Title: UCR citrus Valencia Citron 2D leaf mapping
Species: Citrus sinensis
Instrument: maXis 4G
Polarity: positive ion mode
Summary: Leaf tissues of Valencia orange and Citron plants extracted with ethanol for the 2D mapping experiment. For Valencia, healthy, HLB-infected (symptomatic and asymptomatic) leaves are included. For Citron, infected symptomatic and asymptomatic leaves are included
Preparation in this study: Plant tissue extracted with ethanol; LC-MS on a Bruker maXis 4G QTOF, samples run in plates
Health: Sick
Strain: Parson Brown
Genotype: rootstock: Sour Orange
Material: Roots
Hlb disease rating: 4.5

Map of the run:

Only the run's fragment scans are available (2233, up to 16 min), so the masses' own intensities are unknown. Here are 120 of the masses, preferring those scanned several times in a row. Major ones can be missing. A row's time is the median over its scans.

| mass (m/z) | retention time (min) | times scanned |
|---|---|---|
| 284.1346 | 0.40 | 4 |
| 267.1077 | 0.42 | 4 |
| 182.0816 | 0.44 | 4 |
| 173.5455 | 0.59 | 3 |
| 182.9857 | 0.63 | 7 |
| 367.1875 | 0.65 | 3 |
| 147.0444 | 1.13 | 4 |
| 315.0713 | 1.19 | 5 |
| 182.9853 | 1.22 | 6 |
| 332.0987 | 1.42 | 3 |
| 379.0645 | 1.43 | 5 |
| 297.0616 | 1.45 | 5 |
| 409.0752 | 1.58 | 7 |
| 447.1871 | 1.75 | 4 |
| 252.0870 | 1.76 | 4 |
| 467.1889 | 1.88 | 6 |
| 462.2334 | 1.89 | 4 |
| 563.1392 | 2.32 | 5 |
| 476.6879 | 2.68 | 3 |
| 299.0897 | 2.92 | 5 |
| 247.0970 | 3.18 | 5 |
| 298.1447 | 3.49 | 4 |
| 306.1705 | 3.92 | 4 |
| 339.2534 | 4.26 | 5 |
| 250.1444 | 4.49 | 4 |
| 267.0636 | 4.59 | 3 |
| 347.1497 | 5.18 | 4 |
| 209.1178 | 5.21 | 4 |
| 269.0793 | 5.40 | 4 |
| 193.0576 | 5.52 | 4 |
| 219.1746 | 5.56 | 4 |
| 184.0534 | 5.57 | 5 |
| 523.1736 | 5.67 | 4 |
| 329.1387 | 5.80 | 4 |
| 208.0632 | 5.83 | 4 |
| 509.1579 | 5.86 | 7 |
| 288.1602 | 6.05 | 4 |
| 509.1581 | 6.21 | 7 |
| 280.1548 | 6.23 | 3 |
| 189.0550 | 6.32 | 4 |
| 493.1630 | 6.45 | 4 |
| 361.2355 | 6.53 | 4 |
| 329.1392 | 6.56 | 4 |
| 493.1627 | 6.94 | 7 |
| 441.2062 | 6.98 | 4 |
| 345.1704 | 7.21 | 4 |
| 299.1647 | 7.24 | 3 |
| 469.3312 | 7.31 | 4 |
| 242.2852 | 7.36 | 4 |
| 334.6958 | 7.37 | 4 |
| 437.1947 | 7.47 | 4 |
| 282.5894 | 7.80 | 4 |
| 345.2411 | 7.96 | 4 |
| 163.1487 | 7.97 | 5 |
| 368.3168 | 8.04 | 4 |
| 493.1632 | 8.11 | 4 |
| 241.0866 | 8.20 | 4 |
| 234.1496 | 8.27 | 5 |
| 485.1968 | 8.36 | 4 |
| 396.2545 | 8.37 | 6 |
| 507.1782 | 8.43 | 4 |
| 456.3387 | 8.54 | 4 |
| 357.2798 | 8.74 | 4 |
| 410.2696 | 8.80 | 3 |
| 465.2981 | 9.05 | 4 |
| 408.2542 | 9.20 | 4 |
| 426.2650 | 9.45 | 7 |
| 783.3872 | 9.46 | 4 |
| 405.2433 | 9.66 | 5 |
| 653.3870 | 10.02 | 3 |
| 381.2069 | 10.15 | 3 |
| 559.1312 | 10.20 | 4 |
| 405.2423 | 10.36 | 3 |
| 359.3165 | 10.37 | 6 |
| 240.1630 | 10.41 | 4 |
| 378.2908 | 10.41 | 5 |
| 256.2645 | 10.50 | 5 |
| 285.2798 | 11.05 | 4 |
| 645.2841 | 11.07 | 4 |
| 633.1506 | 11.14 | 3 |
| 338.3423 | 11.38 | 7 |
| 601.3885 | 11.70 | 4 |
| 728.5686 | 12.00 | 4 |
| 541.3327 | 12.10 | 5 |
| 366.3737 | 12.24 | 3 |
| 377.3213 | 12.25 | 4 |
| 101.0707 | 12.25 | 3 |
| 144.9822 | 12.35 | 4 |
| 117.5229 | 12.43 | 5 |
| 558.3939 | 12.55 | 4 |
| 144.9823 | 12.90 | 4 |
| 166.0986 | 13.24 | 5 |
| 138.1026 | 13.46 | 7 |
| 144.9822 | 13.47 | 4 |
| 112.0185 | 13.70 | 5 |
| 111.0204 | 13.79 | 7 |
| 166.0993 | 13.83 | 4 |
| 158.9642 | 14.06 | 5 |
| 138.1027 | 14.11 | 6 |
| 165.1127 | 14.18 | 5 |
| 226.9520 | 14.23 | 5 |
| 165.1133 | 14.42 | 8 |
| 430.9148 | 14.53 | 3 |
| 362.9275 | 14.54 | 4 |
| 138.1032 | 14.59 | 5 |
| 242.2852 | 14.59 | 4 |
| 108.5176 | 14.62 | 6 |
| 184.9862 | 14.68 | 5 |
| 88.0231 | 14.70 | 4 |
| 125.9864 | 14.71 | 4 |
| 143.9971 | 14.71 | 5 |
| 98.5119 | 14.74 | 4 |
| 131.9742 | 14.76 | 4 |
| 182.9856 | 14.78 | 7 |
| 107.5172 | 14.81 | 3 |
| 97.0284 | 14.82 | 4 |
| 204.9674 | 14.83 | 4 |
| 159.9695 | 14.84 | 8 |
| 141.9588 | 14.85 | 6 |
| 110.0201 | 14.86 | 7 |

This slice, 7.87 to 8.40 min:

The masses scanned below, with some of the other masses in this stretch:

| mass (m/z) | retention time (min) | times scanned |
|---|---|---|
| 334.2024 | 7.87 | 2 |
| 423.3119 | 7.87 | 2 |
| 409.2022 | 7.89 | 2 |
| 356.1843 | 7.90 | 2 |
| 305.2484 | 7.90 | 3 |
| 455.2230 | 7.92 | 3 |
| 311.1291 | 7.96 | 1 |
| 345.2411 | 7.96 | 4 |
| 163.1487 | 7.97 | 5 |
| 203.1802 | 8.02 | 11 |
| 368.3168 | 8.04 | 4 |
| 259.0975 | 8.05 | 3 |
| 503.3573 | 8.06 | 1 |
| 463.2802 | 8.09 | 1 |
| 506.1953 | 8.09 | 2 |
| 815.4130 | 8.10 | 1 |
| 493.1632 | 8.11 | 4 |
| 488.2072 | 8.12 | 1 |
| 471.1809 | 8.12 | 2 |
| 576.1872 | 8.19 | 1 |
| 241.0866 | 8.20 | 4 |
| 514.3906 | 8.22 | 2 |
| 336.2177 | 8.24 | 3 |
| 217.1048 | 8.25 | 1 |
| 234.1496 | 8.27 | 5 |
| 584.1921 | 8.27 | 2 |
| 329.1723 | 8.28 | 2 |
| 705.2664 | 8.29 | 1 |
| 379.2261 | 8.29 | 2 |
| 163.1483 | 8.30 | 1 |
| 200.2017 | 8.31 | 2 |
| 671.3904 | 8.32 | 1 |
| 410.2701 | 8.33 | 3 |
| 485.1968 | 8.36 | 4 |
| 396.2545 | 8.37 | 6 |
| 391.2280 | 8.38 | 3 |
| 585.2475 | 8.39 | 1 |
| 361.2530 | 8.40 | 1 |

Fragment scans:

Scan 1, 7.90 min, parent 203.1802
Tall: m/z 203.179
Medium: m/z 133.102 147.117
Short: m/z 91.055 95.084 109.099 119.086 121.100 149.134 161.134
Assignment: Ion formula C15H23+; adduct and structure open. Possibly formed in the source.
Peak formulas, by exact mass: 91.055: C7H7+; 119.086: C9H11+; 133.102: C10H13+; 147.117: C11H15+; 149.134: C11H17+; 161.134: C12H17+; 203.179: C15H23+ (precursor)

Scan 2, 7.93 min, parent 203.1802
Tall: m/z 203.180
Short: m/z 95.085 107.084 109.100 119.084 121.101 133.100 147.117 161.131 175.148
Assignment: Ion formula C15H23+; adduct and structure open. Possibly formed in the source.
Peak formulas, by exact mass: 95.085: C7H11+; 109.100: C8H13+; 119.084: C9H11+; 121.101: C9H13+; 133.100: C10H13+; 147.117: C11H15+; 175.148: C13H19+; 203.180: C15H23+ (precursor)

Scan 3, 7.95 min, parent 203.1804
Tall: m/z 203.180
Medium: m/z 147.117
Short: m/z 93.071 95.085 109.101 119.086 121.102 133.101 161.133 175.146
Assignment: Ion formula C15H23+; adduct and structure open. Possibly formed in the source.
Peak formulas, by exact mass: 93.071: C7H9+; 95.085: C7H11+; 109.101: C8H13+; 119.086: C9H11+; 121.102: C9H13+; 133.101: C10H13+; 147.117: C11H15+; 161.133: C12H17+; 203.180: C15H23+ (precursor)

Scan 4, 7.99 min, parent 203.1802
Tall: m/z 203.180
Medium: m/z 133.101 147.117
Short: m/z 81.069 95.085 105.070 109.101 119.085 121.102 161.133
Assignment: Ion formula C15H23+; adduct and structure open.
Peak formulas, by exact mass: 81.069: C6H9+; 95.085: C7H11+; 105.070: C8H9+; 109.101: C8H13+; 119.085: C9H11+; 121.102: C9H13+; 133.101: C10H13+; 147.117: C11H15+; 161.133: C12H17+; 203.180: C15H23+ (precursor)

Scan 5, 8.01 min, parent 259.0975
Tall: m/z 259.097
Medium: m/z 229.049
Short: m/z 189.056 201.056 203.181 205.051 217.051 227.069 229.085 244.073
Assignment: Ion C15H15O4+, likely [M+H]+ of C15H14O4; structure open.
Chance of each structure for C15H14O4 [M+H]+: Xanthoxyletin, COc1c2c(cc3oc(=O)ccc13)OC(C)(C)C=C2: 24%; 5-Methoxyseselin, COc1cc2c(c3oc(=O)ccc13)C=CC(C)(C)O2: 7%; none of these: 69%
Peak formulas, by exact mass: 189.056: C11H9O3+; 201.056: C12H9O3+; 205.051: C11H9O4+; 217.051: C12H9O4+; 227.069: C14H11O3+; 229.049: C13H9O4+; 229.085: C14H13O3+; 259.097: C15H15O4+ (precursor)

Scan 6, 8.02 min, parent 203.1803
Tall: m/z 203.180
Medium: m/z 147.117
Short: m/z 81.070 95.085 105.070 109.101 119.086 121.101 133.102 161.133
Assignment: Ion formula C15H23+; adduct and structure open.
Peak formulas, by exact mass: 81.070: C6H9+; 95.085: C7H11+; 105.070: C8H9+; 109.101: C8H13+; 119.086: C9H11+; 121.101: C9H13+; 133.102: C10H13+; 147.117: C11H15+; 161.133: C12H17+; 203.180: C15H23+ (precursor)

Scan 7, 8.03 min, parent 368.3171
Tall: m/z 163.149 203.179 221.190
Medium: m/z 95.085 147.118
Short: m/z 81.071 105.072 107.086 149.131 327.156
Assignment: Ion C22H42NO3+, likely [M+NH4]+ of C22H38O3; structure open.
Peak formulas, by exact mass: 81.071: C6H9+; 95.085: C7H11+; 105.072: C8H9+; 107.086: C8H11+; 147.118: C11H15+; 163.149: C12H19+; 221.190: C15H25O+

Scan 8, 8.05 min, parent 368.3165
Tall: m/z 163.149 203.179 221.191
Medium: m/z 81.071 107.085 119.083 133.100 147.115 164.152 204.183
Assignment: Tentative composition C22H42NO3+.
Peak formulas, by exact mass: 81.071: C6H9+; 107.085: C8H11+; 163.149: C12H19+; 221.191: C15H25O+

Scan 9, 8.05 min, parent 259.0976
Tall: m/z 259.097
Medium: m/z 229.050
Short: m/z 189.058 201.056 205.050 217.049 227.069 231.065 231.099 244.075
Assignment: Ion C15H15O4+, likely [M+H]+ of C15H14O4; structure open.
Chance of each structure for C15H14O4 [M+H]+: Xanthoxyletin, COc1c2c(cc3oc(=O)ccc13)OC(C)(C)C=C2: 24%; 5-Methoxyseselin, COc1cc2c(c3oc(=O)ccc13)C=CC(C)(C)O2: 7%; none of these: 69%
Peak formulas, by exact mass: 201.056: C12H9O3+; 205.050: C11H9O4+; 217.049: C12H9O4+; 227.069: C14H11O3+; 229.050: C13H9O4+; 231.065: C13H11O4+; 259.097: C15H15O4+ (precursor)

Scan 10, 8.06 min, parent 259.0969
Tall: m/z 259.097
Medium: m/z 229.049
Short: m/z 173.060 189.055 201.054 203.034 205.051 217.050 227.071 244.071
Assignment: Ion formula C15H15O4+; adduct and structure open.
Peak formulas, by exact mass: 173.060: C11H9O2+; 189.055: C11H9O3+; 201.054: C12H9O3+; 203.034: C11H7O4+; 205.051: C11H9O4+; 217.050: C12H9O4+; 227.071: C14H11O3+; 229.049: C13H9O4+; 259.097: C15H15O4+ (precursor)

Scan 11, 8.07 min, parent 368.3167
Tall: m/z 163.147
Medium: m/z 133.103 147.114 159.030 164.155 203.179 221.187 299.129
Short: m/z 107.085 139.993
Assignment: Tentative composition C22H42NO3+. Some main peaks are unassigned, so the spectrum may be mixed.

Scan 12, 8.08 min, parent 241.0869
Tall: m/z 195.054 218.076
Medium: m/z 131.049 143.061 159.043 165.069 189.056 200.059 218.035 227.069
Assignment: Tentative composition C15H13O3+. This scan alone may not settle the call. Some main peaks are unassigned, so the spectrum may be mixed.

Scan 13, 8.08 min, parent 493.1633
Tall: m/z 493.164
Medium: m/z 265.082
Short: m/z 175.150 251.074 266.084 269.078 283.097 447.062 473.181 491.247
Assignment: Ion C29H26NaO6+, likely [M+Na]+ of C29H26O6; structure open. This scan alone may not settle the call.
Peak formulas, by exact mass: 265.082: C15H14NaO3+; 269.078: C14H14NaO4+; 493.164: C29H26NaO6+ (precursor)

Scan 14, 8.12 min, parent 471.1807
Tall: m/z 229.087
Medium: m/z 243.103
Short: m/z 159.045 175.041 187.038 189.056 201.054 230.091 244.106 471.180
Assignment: Appears at about the same time as scan 13, and the two masses fit one molecule, C29H26O6, as [M+Na]+ there and [M+H]+ here. That would make the ion C29H27O6+.
Peak formulas, by exact mass: 187.038: C11H7O3+; 189.056: C11H9O3+; 201.054: C12H9O3+; 229.087: C14H13O3+; 243.103: C15H15O3+; 471.180: C29H27O6+ (precursor)

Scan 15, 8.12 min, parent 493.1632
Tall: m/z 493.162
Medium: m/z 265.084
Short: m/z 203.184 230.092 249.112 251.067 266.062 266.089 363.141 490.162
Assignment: Ion C29H26NaO6+, likely [M+Na]+ of C29H26O6; structure open. This scan alone may not settle the call.
Peak formulas, by exact mass: 251.067: C14H12NaO3+; 265.084: C15H14NaO3+; 363.141: C26H19O2+; 493.162: C29H26NaO6+ (precursor)

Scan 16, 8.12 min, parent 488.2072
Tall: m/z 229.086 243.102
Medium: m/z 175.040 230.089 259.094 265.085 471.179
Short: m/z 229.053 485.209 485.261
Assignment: Appears at about the same time as scan 13, and the two masses fit one molecule, C29H26O6, as [M+Na]+ there and [M+NH4]+ here. That would make the ion C29H30NO6+.
Peak formulas, by exact mass: 175.040: C10H7O3+; 229.086: C14H13O3+; 243.102: C15H15O3+; 265.085: C17H13O3+; 471.179: C29H27O6+

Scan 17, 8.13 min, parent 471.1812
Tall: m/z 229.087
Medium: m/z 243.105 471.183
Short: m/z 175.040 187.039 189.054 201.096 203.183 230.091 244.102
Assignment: Elutes with scan 13, and together they fit one molecule, C29H26O6, as [M+Na]+ there and [M+H]+ here. So this ion is probably C29H27O6+.
Peak formulas, by exact mass: 175.040: C10H7O3+; 187.039: C11H7O3+; 189.054: C11H9O3+; 229.087: C14H13O3+; 471.183: C29H27O6+ (precursor)

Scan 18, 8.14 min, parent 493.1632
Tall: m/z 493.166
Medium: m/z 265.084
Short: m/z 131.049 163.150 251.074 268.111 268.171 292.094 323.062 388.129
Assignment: Ion C29H26NaO6+, likely [M+Na]+ of C29H26O6; structure open. This scan alone may not settle the call.
Peak formulas, by exact mass: 131.049: C9H7O+; 265.084: C15H14NaO3+; 493.166: C29H26NaO6+ (precursor)

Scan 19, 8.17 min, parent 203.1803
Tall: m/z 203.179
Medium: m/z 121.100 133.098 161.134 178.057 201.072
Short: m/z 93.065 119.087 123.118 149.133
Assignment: Tentative composition C15H23+.

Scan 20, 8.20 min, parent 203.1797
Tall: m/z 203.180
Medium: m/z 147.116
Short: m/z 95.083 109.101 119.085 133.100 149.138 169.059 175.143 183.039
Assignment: Ion formula C15H23+; adduct and structure open.

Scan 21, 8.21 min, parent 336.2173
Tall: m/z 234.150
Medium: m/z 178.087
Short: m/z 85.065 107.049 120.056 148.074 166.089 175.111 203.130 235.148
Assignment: Ion C19H30NO4+, likely [M+H]+ of C19H29NO4; structure open.
Peak formulas, by exact mass: 85.065: C5H9O+; 107.049: C7H7O+; 175.111: C12H15O+; 178.087: C10H12NO2+; 203.130: C10H19O4+; 234.150: C14H20NO2+; 235.148: C18H19+

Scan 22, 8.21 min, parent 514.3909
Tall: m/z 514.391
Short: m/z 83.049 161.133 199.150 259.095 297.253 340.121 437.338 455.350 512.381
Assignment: Tentative composition C32H52NO4+. This scan alone may not settle the call.

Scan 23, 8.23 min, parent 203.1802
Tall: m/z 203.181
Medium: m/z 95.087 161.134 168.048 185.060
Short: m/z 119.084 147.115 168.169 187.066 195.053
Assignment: Tentative composition C15H23+.

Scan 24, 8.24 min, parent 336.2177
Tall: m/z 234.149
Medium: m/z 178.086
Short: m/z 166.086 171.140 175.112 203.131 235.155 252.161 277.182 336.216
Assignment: Ion C19H30NO4+, likely [M+H]+ of C19H29NO4; structure open. Class: Phenol ethers.
Peak formulas, by exact mass: 166.086: C9H12NO2+; 171.140: C10H19O2+; 178.086: C10H12NO2+; 234.149: C14H20NO2+; 336.216: C19H30NO4+ (precursor)

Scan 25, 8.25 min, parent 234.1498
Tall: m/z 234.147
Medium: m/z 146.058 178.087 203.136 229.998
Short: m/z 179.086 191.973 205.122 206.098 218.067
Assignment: Tentative composition C14H20NO2+.

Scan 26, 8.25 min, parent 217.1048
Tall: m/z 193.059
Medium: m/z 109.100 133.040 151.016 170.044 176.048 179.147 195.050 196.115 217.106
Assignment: Formula: undetermined. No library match.

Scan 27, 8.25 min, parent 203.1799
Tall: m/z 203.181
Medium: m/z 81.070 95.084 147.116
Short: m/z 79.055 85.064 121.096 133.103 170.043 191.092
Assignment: Tentative composition C15H23+.

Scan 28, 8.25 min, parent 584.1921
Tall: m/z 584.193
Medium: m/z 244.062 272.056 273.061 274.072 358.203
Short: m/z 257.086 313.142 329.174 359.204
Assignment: Ion formula C33H30NO9+; adduct and structure open. This scan alone may not settle the call.
Peak formulas, by exact mass: 244.062: C13H10NO4+; 257.086: C8H17O9+; 272.056: C14H10NO5+; 273.061: C11H13O8+; 274.072: C14H12NO5+; 313.142: C19H21O4+; 584.193: C33H30NO9+ (precursor)

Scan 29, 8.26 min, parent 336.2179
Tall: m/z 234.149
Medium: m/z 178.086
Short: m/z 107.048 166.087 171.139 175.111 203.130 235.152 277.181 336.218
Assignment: Ion C19H30NO4+, likely [M+H]+ of C19H29NO4; structure open. Class: Phenol ethers.
Peak formulas, by exact mass: 166.087: C9H12NO2+; 171.139: C10H19O2+; 175.111: C12H15O+; 178.086: C10H12NO2+; 234.149: C14H20NO2+; 336.218: C19H30NO4+ (precursor)

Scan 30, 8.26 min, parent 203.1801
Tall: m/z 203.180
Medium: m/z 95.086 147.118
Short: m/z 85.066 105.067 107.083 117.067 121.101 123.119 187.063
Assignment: Ion formula C15H23+; adduct and structure open.

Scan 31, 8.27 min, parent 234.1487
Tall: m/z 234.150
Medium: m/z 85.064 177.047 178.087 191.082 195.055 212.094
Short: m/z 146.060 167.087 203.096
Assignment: Tentative composition C14H20NO2+.

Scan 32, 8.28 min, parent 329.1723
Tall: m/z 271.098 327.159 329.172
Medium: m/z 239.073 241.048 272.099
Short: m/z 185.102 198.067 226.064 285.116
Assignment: Tentative composition C18H26NaO4+. This scan alone may not settle the call.

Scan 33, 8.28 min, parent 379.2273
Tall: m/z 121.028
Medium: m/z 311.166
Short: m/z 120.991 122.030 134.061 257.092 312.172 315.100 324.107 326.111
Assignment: Tentative composition C25H31O3+. This ion alone may not settle the call.
Peak formulas, by exact mass: 121.028: C7H5O2+; 311.166: C20H23O3+

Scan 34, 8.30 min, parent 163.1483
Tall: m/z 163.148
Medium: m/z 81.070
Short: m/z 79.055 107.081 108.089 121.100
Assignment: Ion formula C12H19+; adduct and structure open.
Peak formulas, by exact mass: 79.055: C6H7+; 81.070: C6H9+; 121.100: C9H13+; 163.148: C12H19+ (precursor)

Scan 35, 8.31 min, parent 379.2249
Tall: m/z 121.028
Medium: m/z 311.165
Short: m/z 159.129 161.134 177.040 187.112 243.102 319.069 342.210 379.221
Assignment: Mass differences fit C5H8 to 311.165. Small ions: 161.134 C12H17+. Formula: undetermined. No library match.

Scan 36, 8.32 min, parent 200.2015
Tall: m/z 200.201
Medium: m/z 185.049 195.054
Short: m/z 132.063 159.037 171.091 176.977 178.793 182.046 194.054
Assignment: Tentative composition C12H26NO+. This scan alone may not settle the call.

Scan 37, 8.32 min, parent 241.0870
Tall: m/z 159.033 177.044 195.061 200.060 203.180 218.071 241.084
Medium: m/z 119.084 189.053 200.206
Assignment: Formula: undetermined. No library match.

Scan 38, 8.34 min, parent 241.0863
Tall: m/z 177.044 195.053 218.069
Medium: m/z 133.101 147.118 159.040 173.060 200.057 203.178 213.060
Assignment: Tentative composition C15H13O3+. This ion alone may not settle the call. Some main peaks are unassigned, so the spectrum may be mixed.

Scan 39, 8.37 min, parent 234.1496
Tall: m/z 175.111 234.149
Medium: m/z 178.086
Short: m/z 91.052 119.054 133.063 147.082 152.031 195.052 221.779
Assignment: Tentative composition C14H20NO2+.
Peak formulas, by exact mass: 147.082: C10H11O+; 175.111: C12H15O+; 178.086: C10H12NO2+; 234.149: C14H20NO2+ (precursor)

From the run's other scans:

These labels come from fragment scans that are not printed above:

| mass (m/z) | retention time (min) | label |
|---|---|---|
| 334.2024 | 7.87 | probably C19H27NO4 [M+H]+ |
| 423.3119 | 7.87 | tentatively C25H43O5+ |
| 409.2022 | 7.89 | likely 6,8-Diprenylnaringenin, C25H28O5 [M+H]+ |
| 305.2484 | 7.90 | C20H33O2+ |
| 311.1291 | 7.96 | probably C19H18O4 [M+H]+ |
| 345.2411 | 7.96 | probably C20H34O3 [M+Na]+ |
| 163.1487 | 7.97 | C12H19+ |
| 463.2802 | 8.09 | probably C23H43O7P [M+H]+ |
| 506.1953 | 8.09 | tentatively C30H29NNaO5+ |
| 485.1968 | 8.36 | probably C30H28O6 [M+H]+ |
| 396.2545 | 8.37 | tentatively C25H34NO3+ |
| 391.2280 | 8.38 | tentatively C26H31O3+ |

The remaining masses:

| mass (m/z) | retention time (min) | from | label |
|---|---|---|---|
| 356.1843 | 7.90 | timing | probably [M+Na]+ of the molecule that gives 334.2024 (C19H27NO4) |
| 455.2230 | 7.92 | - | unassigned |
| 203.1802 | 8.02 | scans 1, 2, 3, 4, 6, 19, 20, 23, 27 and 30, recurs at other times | C15H23+ (perhaps background, or a peak's tail) |
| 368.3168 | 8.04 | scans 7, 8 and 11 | probably C22H38O3 [M+NH4]+ |
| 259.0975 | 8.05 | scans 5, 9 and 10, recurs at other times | probably C15H14O4 [M+H]+ (perhaps background, or a peak's tail) |
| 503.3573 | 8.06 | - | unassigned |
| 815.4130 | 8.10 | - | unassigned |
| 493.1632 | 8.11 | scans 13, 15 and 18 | probably C29H26O6 [M+Na]+ |
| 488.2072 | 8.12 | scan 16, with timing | probably [M+NH4]+ of the molecule that gives 493.1632 (C29H26O6) |
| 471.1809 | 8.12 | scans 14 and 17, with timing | probably [M+H]+ of the molecule that gives 493.1632 (C29H26O6) |
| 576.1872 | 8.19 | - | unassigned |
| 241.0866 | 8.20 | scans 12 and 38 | tentatively C15H13O3+ (the spectrum may be mixed) |
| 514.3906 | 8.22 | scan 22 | tentatively C32H52NO4+ |
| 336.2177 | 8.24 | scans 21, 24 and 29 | probably C19H29NO4 [M+H]+ |
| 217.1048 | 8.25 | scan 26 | unassigned |
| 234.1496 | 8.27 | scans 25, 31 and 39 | tentatively C14H20NO2+ |
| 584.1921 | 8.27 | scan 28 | probably C33H30NO9+ |
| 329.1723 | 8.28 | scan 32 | tentatively C18H26NaO4+ |
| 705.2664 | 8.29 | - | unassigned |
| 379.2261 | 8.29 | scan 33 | tentatively C25H31O3+ |
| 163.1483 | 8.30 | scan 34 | C12H19+ |
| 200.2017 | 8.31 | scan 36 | tentatively C12H26NO+ |
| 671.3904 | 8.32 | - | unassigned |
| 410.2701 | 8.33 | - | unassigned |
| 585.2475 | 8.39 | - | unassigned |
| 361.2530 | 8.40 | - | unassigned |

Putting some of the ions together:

- At 7.87 min, 2 masses probably come from one molecule, C19H27NO4: 334.2024 [M+H]+ and 356.1843 [M+Na]+.
- At 8.11 min, 3 masses probably come from one molecule, C29H26O6: 493.1632 [M+Na]+, 471.1809 [M+H]+ and 488.2072 [M+NH4]+.